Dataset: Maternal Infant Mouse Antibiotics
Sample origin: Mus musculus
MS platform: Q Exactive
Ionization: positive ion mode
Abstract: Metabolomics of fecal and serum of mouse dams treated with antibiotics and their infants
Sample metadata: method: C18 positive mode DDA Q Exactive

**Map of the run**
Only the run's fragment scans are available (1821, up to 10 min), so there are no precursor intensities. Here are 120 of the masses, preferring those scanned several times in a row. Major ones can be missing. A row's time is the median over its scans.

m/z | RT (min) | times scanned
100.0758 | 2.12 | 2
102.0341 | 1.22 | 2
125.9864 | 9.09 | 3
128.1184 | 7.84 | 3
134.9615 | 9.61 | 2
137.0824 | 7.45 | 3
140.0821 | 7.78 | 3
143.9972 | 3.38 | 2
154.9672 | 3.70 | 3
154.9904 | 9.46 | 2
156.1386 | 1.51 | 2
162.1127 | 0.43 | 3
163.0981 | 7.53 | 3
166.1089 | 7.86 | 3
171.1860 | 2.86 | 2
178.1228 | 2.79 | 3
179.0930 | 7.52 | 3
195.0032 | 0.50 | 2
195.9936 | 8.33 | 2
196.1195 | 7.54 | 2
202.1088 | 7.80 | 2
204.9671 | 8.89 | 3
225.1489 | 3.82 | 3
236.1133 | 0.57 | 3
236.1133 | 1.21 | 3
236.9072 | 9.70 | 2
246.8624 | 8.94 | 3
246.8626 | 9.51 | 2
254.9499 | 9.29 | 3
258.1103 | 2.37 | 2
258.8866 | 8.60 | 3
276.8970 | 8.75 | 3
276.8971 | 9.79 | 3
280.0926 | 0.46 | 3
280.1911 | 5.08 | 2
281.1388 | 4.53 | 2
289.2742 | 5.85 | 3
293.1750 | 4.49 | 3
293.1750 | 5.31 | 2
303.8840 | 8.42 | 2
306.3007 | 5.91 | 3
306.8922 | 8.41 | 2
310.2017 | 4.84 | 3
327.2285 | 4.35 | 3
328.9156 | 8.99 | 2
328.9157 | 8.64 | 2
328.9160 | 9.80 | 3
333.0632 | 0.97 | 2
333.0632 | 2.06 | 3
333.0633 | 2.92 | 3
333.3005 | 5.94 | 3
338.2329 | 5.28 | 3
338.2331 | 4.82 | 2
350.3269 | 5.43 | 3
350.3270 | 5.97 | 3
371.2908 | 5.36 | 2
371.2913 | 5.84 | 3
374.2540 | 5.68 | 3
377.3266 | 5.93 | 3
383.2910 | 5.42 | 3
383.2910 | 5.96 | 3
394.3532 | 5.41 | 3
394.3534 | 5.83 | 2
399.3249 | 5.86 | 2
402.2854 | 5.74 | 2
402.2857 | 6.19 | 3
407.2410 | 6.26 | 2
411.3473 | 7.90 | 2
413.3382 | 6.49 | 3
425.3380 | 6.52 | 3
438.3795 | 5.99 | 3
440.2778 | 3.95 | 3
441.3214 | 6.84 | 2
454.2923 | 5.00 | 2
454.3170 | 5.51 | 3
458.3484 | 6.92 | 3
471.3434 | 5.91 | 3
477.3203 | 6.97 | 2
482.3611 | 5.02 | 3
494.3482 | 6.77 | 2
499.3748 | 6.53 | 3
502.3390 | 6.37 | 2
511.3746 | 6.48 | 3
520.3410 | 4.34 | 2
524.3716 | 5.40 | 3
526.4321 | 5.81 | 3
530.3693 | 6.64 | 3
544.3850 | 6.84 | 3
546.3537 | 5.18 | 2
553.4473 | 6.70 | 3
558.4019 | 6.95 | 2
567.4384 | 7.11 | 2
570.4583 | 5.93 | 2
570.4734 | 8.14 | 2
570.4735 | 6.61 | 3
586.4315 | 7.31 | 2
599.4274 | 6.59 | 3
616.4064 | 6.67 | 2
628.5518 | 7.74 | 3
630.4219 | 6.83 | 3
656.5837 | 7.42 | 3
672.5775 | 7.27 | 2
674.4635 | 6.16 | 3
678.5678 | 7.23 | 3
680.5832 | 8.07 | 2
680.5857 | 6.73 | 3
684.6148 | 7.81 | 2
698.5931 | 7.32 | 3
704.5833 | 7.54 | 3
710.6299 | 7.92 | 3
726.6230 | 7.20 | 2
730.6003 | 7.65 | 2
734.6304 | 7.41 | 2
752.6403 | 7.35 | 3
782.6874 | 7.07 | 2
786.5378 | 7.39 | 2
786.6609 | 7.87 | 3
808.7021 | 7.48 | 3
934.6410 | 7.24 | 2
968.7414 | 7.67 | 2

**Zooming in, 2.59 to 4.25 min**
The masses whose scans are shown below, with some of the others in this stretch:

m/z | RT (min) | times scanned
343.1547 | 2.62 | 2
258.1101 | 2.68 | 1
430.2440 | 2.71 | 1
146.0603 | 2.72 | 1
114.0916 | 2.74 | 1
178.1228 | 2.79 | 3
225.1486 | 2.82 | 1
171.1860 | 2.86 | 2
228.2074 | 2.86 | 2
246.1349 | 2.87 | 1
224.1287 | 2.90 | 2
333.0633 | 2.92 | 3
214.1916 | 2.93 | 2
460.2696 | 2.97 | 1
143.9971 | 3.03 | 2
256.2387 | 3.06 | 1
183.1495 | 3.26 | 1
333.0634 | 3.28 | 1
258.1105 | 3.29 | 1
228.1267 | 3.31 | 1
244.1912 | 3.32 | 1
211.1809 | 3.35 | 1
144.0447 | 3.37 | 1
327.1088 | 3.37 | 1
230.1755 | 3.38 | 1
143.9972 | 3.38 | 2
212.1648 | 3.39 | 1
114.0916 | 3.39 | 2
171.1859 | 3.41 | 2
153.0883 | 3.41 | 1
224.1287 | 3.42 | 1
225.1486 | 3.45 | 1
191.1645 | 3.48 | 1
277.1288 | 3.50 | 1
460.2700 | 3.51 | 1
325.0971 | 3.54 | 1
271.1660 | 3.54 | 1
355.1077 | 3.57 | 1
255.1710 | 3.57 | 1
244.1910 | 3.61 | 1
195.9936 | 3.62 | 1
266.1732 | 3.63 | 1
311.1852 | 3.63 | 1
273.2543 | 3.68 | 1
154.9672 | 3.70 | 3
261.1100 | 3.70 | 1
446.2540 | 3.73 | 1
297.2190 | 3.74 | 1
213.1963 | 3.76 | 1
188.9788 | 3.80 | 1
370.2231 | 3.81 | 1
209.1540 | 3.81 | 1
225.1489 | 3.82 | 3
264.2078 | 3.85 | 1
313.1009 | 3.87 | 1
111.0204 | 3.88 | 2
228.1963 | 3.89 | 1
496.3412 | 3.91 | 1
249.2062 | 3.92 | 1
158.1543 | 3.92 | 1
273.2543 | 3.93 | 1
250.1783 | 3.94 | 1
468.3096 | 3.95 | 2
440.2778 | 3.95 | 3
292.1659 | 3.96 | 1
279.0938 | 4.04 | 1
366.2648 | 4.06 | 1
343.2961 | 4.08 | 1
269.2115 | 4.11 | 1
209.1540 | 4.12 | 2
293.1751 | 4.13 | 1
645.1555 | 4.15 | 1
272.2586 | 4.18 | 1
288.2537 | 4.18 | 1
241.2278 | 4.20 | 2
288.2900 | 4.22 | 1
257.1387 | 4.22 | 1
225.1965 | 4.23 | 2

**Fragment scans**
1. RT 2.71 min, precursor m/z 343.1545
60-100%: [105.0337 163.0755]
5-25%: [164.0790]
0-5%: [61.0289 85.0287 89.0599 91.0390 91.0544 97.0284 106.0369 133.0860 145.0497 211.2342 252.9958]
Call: Ion formula C20H23O5+; adduct and structure open. Class: Benzene and substituted derivatives.
Peak formulas, by exact mass: 105.0337 C7H5O+; 163.0755 C10H11O2+

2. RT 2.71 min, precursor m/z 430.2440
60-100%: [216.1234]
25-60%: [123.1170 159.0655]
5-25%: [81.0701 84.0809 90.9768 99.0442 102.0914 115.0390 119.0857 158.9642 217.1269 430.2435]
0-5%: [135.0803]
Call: Likely formula C21H35NO8 ([M+H]+, ion C21H36NO8+). Class: Carboxylic acids and derivatives.
Peak formulas, by exact mass: 81.0701 C6H9+; 84.0809 C5H10N+; 99.0442 C5H7O2+; 102.0914 C5H12NO+; 115.0390 C5H7O3+; 119.0857 C9H11+; 123.1170 C9H15+; 135.0803 C9H11O+; 159.0655 C7H11O4+; 216.1234 C10H18NO4+; 430.2435 C21H36NO8+ (precursor)
Possible structures for C21H35NO8 [M+H]+ (probability): COC(=O)CCC(=O)OCCN1C(C)(C)CC(OC(=O)CCC(=O)OC)CC1(C)C: 0.57; not listed: 0.43

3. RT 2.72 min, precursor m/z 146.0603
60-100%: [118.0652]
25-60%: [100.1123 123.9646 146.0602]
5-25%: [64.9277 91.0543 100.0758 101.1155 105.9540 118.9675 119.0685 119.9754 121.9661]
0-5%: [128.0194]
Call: Ion formula C9H8NO+; adduct and structure open. Class: Indoles and derivatives.
Peak formulas, by exact mass: 91.0543 C7H7+ (loss of C2HNO); 118.0652 C8H8N+ (loss of CO); 146.0602 C9H8NO+ (precursor)

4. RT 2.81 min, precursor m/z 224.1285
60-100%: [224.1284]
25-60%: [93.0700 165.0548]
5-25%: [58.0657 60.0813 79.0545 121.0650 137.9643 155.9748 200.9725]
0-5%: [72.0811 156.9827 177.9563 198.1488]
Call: Ion formula C12H18NO3+; adduct and structure open.
Peak formulas, by exact mass: 58.0657 C3H8N+; 60.0813 C3H10N+; 72.0811 C4H10N+; 79.0545 C6H7+; 93.0700 C7H9+; 121.0650 C8H9O+; 165.0548 C9H9O3+ (loss of C3H9N); 224.1284 C12H18NO3+ (precursor)

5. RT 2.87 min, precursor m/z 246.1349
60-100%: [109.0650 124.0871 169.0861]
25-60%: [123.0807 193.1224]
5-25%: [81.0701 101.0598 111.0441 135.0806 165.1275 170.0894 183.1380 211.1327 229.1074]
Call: Likely formula C11H16O5 ([M+NH4]+, ion C11H20NO5+).
Peak formulas, by exact mass: 81.0701 C6H9+; 101.0598 C5H9O2+; 109.0650 C7H9O+; 111.0441 C6H7O2+; 123.0807 C8H11O+; 135.0806 C9H11O+; 169.0861 C9H13O3+ (loss of C2H7NO2); 229.1074 C11H17O5+ (loss of NH3)

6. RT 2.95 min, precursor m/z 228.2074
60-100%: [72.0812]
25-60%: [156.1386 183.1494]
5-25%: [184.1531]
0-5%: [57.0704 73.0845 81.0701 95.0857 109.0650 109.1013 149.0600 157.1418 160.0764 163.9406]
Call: Ion formula C12H26N3O+; adduct and structure open.
Peak formulas, by exact mass: 72.0812 C4H10N+; 156.1386 C9H18NO+ (loss of C3H8N2); 183.1494 C10H19N2O+ (loss of C2H7N)

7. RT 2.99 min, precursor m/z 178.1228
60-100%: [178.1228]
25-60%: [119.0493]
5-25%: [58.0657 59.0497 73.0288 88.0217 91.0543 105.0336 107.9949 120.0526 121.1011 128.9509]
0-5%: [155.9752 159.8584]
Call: Ion formula C11H16NO+; adduct and structure open.
Peak formulas, by exact mass: 58.0657 C3H8N+; 59.0497 C3H7O+; 91.0543 C7H7+ (loss of C4H9NO); 105.0336 C7H5O+ (loss of C4H11N); 119.0493 C8H7O+ (loss of C3H9N); 121.1011 C9H13+ (loss of C2H3NO); 178.1228 C11H16NO+ (precursor)
Possible structures for C11H16NO [M]+ (probability): trimethyl(phenacyl)azanium, C[N+](C)(C)CC(=O)c1ccccc1: 0.22; (2-formylphenyl)methyl-trimethylazanium, C[N+](C)(C)Cc1ccccc1C=O: 0.14; (3-formylphenyl)methyl-trimethylazanium, C[N+](C)(C)Cc1cccc(C=O)c1: 0.10; (4-formylphenyl)methyl-trimethylazanium, C[N+](C)(C)Cc1ccc(C=O)cc1: 0.03; not listed: 0.51

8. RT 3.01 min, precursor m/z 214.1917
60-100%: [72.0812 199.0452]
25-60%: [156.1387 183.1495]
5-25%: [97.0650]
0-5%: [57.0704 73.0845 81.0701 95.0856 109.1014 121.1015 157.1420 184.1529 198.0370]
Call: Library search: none. No formula scored well. Losses from the precursor: CH5N to 183.1495. By mass alone: 156.1387 C9H18NO+, 97.0650 C6H9O+, 72.0812 C4H10N+.

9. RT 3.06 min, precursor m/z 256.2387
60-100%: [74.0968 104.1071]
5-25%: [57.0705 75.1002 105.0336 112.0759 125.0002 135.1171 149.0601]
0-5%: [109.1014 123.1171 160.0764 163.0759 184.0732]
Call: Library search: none. Ranked ion formulas (unconfirmed): C14H30N3O+ 0.31. By mass alone: 112.0759 C6H10NO+, 104.1071 C5H14NO+, 74.0968 C4H12N+, 57.0705 C4H9+.

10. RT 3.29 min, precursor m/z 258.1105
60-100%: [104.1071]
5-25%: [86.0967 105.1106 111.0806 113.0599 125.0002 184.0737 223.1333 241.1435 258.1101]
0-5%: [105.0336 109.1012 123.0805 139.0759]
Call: Ion formula C8H21NO6P+; adduct and structure open. Class: Glycerophospholipids.
Peak formulas, by exact mass: 86.0967 C5H12N+; 104.1071 C5H14NO+; 105.0336 C7H5O+; 109.1012 C8H13+; 111.0806 C7H11O+; 113.0599 C6H9O2+; 125.0002 C2H6O4P+; 184.0737 C5H15NO4P+ (loss of C3H6O2); 258.1101 C8H21NO6P+ (precursor)

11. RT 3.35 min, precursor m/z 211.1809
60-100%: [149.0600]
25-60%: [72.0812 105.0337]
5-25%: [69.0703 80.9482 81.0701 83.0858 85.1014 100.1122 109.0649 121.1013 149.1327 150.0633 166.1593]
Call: Likely formula C12H22N2O ([M+H]+, ion C12H23N2O+).
Peak formulas, by exact mass: 69.0703 C5H9+; 72.0812 C4H10N+; 81.0701 C6H9+; 83.0858 C6H11+; 85.1014 C6H13+; 100.1122 C6H14N+; 105.0337 C7H5O+; 109.0649 C7H9O+; 121.1013 C9H13+ (loss of C3H10N2O); 149.1327 C11H17+ (loss of CH6N2O); 166.1593 C11H20N+ (loss of CH3NO)

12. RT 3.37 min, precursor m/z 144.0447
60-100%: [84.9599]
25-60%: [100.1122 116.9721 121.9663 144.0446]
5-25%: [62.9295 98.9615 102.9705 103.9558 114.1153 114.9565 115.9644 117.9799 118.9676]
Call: Best ion formula, uncertain: C9H6NO+. May be an in-source fragment. Much of the strong signal is not assigned to this ion.

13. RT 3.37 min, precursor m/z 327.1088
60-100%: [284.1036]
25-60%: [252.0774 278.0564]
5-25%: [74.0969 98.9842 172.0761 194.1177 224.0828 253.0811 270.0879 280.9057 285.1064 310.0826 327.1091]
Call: Ion formula C16H15N4O4+; adduct and structure open.
Peak formulas, by exact mass: 172.0761 C11H10NO+; 224.0828 C13H10N3O+; 252.0774 C14H10N3O2+ (loss of C2H5NO2); 270.0879 C14H12N3O3+ (loss of C2H3NO); 278.0564 C15H8N3O3+; 284.1036 C15H14N3O3+ (loss of HNCO); 310.0826 C16H12N3O4+ (loss of NH3); 327.1091 C16H15N4O4+ (precursor)

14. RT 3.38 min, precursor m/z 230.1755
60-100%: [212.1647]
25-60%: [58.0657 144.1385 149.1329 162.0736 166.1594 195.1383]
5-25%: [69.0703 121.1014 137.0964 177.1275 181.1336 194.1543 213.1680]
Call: Ion formula C12H24NO3+; adduct and structure open.
Peak formulas, by exact mass: 58.0657 C3H8N+; 69.0703 C5H9+; 121.1014 C9H13+; 137.0964 C9H13O+; 144.1385 C8H18NO+ (loss of C4H6O2); 149.1329 C11H17+; 166.1594 C11H20N+ (loss of CH2O2 + H2O); 177.1275 C12H17O+ (loss of 2 H2O + NH3); 194.1543 C12H20NO+ (loss of 2 H2O); 195.1383 C12H19O2+ (loss of H2O + NH3); 212.1647 C12H22NO2+ (loss of H2O)

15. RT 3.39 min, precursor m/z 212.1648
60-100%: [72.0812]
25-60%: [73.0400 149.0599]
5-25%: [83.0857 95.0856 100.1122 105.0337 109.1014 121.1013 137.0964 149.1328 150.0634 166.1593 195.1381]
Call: Ion formula C12H22NO2+; adduct and structure open.
Peak formulas, by exact mass: 72.0812 C4H10N+; 83.0857 C6H11+; 95.0856 C7H11+; 100.1122 C6H14N+; 105.0337 C7H5O+; 109.1014 C8H13+; 121.1013 C9H13+ (loss of C3H9NO2); 137.0964 C9H13O+ (loss of C3H9NO); 149.1328 C11H17+ (loss of CH5NO2); 166.1593 C11H20N+ (loss of CH2O2); 195.1381 C12H19O2+ (loss of NH3)

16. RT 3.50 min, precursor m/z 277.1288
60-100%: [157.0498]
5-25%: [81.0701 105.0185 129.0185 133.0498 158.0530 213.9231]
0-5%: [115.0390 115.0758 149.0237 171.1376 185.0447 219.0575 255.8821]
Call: Best structure, with high confidence: Triethyl citrate, CCOC(=O)CC(O)(CC(=O)OCC)C(=O)OCC (C12H20O7, [M+H]+). Class: Carboxylic acids and derivatives.
Peak formulas, by exact mass: 81.0701 C6H9+; 105.0185 C3H5O4+; 115.0390 C5H7O3+; 129.0185 C5H5O4+; 133.0498 C5H9O4+; 157.0498 C7H9O4+
Possible structures for C12H20O7 [M+H]+ (probability): Triethyl citrate, CCOC(=O)CC(O)(CC(=O)OCC)C(=O)OCC: 0.91; not listed: 0.09

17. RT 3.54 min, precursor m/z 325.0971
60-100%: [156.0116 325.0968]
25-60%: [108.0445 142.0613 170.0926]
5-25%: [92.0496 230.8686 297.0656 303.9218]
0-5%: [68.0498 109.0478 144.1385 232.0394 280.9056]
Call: Likely formula C13H16N4O4S ([M+H]+, ion C13H17N4O4S+). Class: Benzene and substituted derivatives.
Peak formulas, by exact mass: 68.0498 C4H6N+; 92.0496 C6H6N+; 108.0445 C6H6NO+; 142.0613 C5H8N3O2+; 156.0116 C6H6NO2S+; 170.0926 C7H12N3O2+; 297.0656 C11H13N4O4S+ (loss of C2H4); 325.0968 C13H17N4O4S+ (precursor)
Possible structures for C13H16N4O4S [M+H]+ (probability): CCOc1nc(NS(=O)(=O)c2ccc(N)cc2)cc(OC)n1 (in silico): 0.09; CCOc1cc(NS(=O)(=O)c2ccc(N)cc2)nc(OC)n1 (in silico): 0.05; CCOc1cc(OC)nc(NS(=O)(=O)c2ccc(N)cc2)n1 (in silico): 0.03; not listed: 0.83

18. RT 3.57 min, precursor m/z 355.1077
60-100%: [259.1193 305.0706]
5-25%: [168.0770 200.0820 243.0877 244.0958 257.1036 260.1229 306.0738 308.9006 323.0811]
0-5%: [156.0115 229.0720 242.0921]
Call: Likely formula C14H18N4O5S ([M+H]+, ion C14H19N4O5S+).
Peak formulas, by exact mass: 156.0115 C6H6NO2S+; 168.0770 C7H10N3O2+; 200.0820 C11H10N3O+; 229.0720 C11H9N4O2+; 242.0921 C13H12N3O2+; 243.0877 C12H11N4O2+; 244.0958 C12H12N4O2+•; 257.1036 C13H13N4O2+; 259.1193 C13H15N4O2+ (loss of CH4O3S); 305.0706 C13H13N4O3S+; 323.0811 C13H15N4O4S+ (loss of CH4O)

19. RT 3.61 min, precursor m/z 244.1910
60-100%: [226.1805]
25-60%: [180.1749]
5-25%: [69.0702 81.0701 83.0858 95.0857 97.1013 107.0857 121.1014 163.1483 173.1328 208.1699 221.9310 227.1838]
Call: Likely formula C13H25NO3 ([M+H]+, ion C13H26NO3+). Class: Fatty Acyls.
Peak formulas, by exact mass: 69.0702 C5H9+; 81.0701 C6H9+; 83.0858 C6H11+; 95.0857 C7H11+; 97.1013 C7H13+; 107.0857 C8H11+; 121.1014 C9H13+; 163.1483 C12H19+; 173.1328 C13H17+; 180.1749 C12H22N+ (loss of CH2O2 + H2O); 208.1699 C13H22NO+ (loss of 2 H2O); 226.1805 C13H24NO2+ (loss of H2O)
Possible structures for C13H25NO3 [M+H]+ (probability): 13-amino-13-oxotridecanoic acid, NC(=O)CCCCCCCCCCCC(=O)O (in silico): 0.21; not listed: 0.79

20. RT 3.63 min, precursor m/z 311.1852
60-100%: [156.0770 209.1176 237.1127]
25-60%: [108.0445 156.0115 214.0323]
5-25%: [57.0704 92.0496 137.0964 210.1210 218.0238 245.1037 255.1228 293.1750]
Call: Best ion formula, uncertain: C17H27O5+. This scan alone may not settle the call.

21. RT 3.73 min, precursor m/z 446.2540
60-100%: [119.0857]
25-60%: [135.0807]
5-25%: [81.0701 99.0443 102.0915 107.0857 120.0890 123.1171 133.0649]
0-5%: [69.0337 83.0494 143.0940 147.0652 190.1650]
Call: Likely formula C25H32O6 ([M+NH4]+, ion C25H36NO6+).
Peak formulas, by exact mass: 81.0701 C6H9+; 83.0494 C5H7O+; 99.0443 C5H7O2+; 107.0857 C8H11+; 119.0857 C9H11+; 123.1171 C9H15+; 133.0649 C9H9O+; 135.0807 C9H11O+
Possible structures for C25H32O6 [M+NH4]+ (probability): Cc1ccc(C2OC(C(O)CO)C3OC(c4ccc(C)c(C)c4)OC(C)C3O2)cc1C: 0.13; Cc1ccc(C2OC3COC(c4ccc(C(C)C)cc4)OC3C(C(O)CO)O2)cc1C: 0.09; Cc1ccc(C2OCC3OC(c4ccc(C(C)C)cc4)OC(C(O)CO)C3O2)cc1C: 0.05; not listed: 0.73

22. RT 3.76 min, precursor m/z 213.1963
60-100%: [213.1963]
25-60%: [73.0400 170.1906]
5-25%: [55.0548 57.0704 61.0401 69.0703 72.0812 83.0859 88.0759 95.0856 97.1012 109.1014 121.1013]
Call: Likely formula C12H24N2O ([M+H]+, ion C12H25N2O+).
Peak formulas, by exact mass: 55.0548 C4H7+; 57.0704 C4H9+; 69.0703 C5H9+; 72.0812 C4H10N+; 73.0400 C2H5N2O+; 83.0859 C6H11+; 88.0759 C4H10NO+; 95.0856 C7H11+; 97.1012 C7H13+; 109.1014 C8H13+; 121.1013 C9H13+; 170.1906 C11H24N+ (loss of HNCO); 213.1963 C12H25N2O+ (precursor)
Possible structures for C12H24N2O [M+H]+ (probability): C=CCCCCCCCCCNC(N)=O (in silico): 0.20; 5-nonyl-4,5-dihydro-1,3-oxazol-2-amine, CCCCCCCCCC1CN=C(N)O1: 0.05; not listed: 0.75

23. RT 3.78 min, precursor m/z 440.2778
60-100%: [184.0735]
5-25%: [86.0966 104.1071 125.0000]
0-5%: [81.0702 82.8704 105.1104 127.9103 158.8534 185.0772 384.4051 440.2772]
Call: Level 3: LPC 12:0 | C20H42NO7P | [M+H]+.
Peak formulas, by exact mass: 86.0966 C5H12N+; 104.1071 C5H14NO+; 125.0000 C2H6O4P+; 184.0735 C5H15NO4P+; 440.2772 C20H43NO7P+ (precursor)

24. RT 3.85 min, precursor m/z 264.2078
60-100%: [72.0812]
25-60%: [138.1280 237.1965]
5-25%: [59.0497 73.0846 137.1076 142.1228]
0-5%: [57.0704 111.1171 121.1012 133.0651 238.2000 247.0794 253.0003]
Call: Ion formula C15H26N3O+; adduct and structure open.
Peak formulas, by exact mass: 57.0704 C4H9+; 59.0497 C3H7O+; 72.0812 C4H10N+; 121.1012 C9H13+; 133.0651 C9H9O+; 137.1076 C8H13N2+; 138.1280 C9H16N+; 142.1228 C8H16NO+; 237.1965 C14H25N2O+ (loss of HCN)

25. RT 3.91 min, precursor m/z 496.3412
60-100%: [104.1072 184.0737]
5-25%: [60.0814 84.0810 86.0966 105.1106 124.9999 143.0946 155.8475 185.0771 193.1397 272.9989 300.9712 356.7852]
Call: [M+H]+ of LPC 16:0, C24H50NO7P (rule-based lipid annotation). The spectrum gives chain length, not branching or attachment site.
Peak formulas, by exact mass: 60.0814 C3H10N+; 84.0810 C5H10N+; 86.0966 C5H12N+; 104.1072 C5H14NO+; 124.9999 C2H6O4P+; 184.0737 C5H15NO4P+

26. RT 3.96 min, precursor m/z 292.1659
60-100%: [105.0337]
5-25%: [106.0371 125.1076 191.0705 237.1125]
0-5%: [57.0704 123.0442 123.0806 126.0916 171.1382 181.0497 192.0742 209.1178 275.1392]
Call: Ion formula C15H22N3O3+; adduct and structure open.
Peak formulas, by exact mass: 105.0337 C7H5O+; 123.0442 C7H7O2+; 125.1076 C7H13N2+; 191.0705 C11H11O3+

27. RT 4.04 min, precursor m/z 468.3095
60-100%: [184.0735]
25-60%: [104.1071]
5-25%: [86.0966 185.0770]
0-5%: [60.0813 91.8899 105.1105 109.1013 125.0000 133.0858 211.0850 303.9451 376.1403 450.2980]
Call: [M+H]+ of LPC 14:0, C22H46NO7P (rule-based lipid annotation).
Peak formulas, by exact mass: 60.0813 C3H10N+; 86.0966 C5H12N+; 104.1071 C5H14NO+; 184.0735 C5H15NO4P+

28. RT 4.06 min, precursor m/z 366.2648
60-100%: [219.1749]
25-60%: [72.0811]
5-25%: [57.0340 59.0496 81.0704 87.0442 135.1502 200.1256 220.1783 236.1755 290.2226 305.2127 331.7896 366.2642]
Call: Likely formula C21H35NO4 ([M+H]+, ion C21H36NO4+).
Peak formulas, by exact mass: 57.0340 C3H5O+; 59.0496 C3H7O+; 72.0811 C4H10N+; 81.0704 C6H9+; 87.0442 C4H7O2+; 219.1749 C15H23O+; 305.2127 C19H29O3+ (loss of C2H7NO); 366.2642 C21H36NO4+ (precursor)
Possible structures for C21H35NO4 [M+H]+ (probability): CC(=O)OCCN(CCO)Cc1cc(C(C)(C)C)c(O)c(C(C)(C)C)c1 (in silico): 0.11; not listed: 0.89

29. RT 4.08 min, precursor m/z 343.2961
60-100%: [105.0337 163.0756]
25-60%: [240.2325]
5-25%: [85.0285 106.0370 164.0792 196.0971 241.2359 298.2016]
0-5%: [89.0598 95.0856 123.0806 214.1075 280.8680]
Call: Ion formula C19H39N2O3+; adduct and structure open.
Peak formulas, by exact mass: 85.0285 C4H5O2+; 105.0337 C7H5O+; 163.0756 C10H11O2+; 240.2325 C15H30NO+

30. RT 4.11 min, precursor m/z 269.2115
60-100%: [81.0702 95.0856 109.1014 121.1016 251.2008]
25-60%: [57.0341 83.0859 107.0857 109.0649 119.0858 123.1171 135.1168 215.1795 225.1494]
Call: Ion formula C16H29O3+; adduct and structure open.
Peak formulas, by exact mass: 57.0341 C3H5O+; 81.0702 C6H9+; 83.0859 C6H11+; 95.0856 C7H11+; 107.0857 C8H11+; 109.0649 C7H9O+; 109.1014 C8H13+; 119.0858 C9H11+; 121.1016 C9H13+; 123.1171 C9H15+; 135.1168 C10H15+; 215.1795 C16H23+ (loss of 3 H2O); 225.1494 C13H21O3+ (loss of C3H8); 251.2008 C16H27O2+ (loss of H2O)

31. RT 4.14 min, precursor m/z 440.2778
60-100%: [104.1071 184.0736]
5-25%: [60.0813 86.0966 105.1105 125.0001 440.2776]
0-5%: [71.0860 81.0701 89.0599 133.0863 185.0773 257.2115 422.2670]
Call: Fragments are those of a lysophosphatidylcholine. Mass fits LPC 12:0, C20H42NO7P, as [M+H]+. Branching and the place of the chain on the backbone are not determined.
Peak formulas, by exact mass: 60.0813 C3H10N+; 86.0966 C5H12N+; 104.1071 C5H14NO+; 125.0001 C2H6O4P+; 184.0736 C5H15NO4P+; 440.2776 C20H43NO7P+ (precursor)

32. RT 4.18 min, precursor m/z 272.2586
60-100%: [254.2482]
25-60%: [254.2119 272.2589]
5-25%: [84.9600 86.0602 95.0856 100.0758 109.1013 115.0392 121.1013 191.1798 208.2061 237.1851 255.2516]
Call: Ion formula C16H34NO2+; adduct and structure open.
Peak formulas, by exact mass: 86.0602 C4H8NO+; 95.0856 C7H11+; 100.0758 C5H10NO+; 109.1013 C8H13+; 121.1013 C9H13+; 191.1798 C14H23+; 208.2061 C14H26N+; 254.2482 C16H32NO+ (loss of H2O); 272.2589 C16H34NO2+ (precursor)

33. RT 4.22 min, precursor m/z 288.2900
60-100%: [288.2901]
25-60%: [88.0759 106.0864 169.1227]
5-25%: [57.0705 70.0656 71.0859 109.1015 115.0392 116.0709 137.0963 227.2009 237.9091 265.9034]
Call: Ion formula C17H38NO2+; adduct and structure open.
Peak formulas, by exact mass: 57.0705 C4H9+; 71.0859 C5H11+; 109.1015 C8H13+; 288.2901 C17H38NO2+ (precursor)

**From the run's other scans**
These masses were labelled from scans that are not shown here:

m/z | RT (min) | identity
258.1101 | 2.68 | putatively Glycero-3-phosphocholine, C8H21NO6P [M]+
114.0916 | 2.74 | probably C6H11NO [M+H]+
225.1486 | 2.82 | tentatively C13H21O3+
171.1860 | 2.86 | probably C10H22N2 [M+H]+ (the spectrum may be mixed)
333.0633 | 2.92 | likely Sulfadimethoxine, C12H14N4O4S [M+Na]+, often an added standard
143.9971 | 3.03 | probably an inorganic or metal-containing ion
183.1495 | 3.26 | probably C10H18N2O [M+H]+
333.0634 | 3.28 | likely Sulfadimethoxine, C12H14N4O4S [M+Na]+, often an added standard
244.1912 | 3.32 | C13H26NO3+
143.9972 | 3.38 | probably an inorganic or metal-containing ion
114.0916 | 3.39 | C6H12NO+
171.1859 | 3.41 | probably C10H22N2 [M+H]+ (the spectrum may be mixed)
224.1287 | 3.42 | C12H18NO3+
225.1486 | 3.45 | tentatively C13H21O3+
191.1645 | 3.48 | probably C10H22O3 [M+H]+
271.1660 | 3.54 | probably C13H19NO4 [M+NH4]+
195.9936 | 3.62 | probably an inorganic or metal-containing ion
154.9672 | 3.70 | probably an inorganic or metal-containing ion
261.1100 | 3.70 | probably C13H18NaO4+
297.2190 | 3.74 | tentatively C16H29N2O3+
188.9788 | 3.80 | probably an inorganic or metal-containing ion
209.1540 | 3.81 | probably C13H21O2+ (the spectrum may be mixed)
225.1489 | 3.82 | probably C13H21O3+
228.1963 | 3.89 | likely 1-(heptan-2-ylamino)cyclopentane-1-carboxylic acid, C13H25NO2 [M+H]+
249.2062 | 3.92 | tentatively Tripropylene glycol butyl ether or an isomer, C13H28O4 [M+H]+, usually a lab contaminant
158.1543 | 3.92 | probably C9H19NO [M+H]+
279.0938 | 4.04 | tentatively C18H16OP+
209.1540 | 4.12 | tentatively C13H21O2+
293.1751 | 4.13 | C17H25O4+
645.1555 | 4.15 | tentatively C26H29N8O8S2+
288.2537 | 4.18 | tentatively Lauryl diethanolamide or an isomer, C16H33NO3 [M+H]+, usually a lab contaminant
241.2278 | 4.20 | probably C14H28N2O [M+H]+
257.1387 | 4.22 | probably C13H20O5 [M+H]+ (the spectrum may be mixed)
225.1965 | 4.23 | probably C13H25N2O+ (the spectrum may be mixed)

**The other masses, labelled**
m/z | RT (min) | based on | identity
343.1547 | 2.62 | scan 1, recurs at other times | C20H23O5+ (perhaps background, or a peak's tail)
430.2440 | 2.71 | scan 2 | probably C21H35NO8 [M+H]+
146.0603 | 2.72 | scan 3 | C9H8NO+
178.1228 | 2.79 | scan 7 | C11H16NO+
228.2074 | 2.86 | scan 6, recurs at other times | C12H26N3O+ (perhaps background, or a peak's tail)
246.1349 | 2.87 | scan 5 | probably C11H16O5 [M+NH4]+
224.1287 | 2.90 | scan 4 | C12H18NO3+
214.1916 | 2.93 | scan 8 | unknown
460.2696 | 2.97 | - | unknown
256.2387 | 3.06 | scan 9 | unknown
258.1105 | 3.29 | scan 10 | C8H21NO6P+
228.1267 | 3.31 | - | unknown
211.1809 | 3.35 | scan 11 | probably C12H22N2O [M+H]+
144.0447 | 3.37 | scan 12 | tentatively C9H6NO+ (the spectrum may be mixed)
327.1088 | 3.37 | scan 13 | C16H15N4O4+
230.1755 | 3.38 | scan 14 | C12H24NO3+
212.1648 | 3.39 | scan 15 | C12H22NO2+
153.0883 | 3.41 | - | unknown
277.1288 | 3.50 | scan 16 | Triethyl citrate, C12H20O7 [M+H]+, usually a lab contaminant
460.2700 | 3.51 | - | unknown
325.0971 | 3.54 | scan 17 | probably C13H16N4O4S [M+H]+
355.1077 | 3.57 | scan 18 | probably C14H18N4O5S [M+H]+
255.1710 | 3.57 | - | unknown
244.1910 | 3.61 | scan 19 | probably C13H25NO3 [M+H]+
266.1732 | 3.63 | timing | probably [M+Na]+ of the molecule that gives 244.1910 (C13H25NO3)
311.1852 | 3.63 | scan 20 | tentatively C17H27O5+
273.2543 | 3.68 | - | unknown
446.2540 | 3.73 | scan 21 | probably C25H32O6 [M+NH4]+
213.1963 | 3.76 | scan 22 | probably C12H24N2O [M+H]+
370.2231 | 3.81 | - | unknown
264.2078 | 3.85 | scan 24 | C15H26N3O+
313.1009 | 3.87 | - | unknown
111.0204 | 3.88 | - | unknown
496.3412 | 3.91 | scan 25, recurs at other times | LPC 16:0, C24H50NO7P [M+H]+ (perhaps background, or a peak's tail)
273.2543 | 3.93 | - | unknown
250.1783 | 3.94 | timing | probably [M+Na]+ of the molecule that gives 228.1963 (C13H25NO2)
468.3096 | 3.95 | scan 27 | LPC 14:0, C22H46NO7P [M+H]+
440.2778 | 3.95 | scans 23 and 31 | LPC 12:0, C20H42NO7P [M+H]+
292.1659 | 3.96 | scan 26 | C15H22N3O3+
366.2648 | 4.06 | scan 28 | probably C21H35NO4 [M+H]+
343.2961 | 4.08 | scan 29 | C19H39N2O3+
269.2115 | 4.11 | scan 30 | C16H29O3+
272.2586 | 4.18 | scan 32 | C16H34NO2+
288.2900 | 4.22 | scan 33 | C17H38NO2+

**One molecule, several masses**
- At 3.61 min, 2 masses probably come from one molecule, C13H25NO3: 244.1910 [M+H]+ and 266.1732 [M+Na]+.
- At 3.89 min, 2 masses probably come from one molecule, likely 1-(heptan-2-ylamino)cyclopentane-1-carboxylic acid (C13H25NO2): 228.1963 [M+H]+ and 250.1783 [M+Na]+.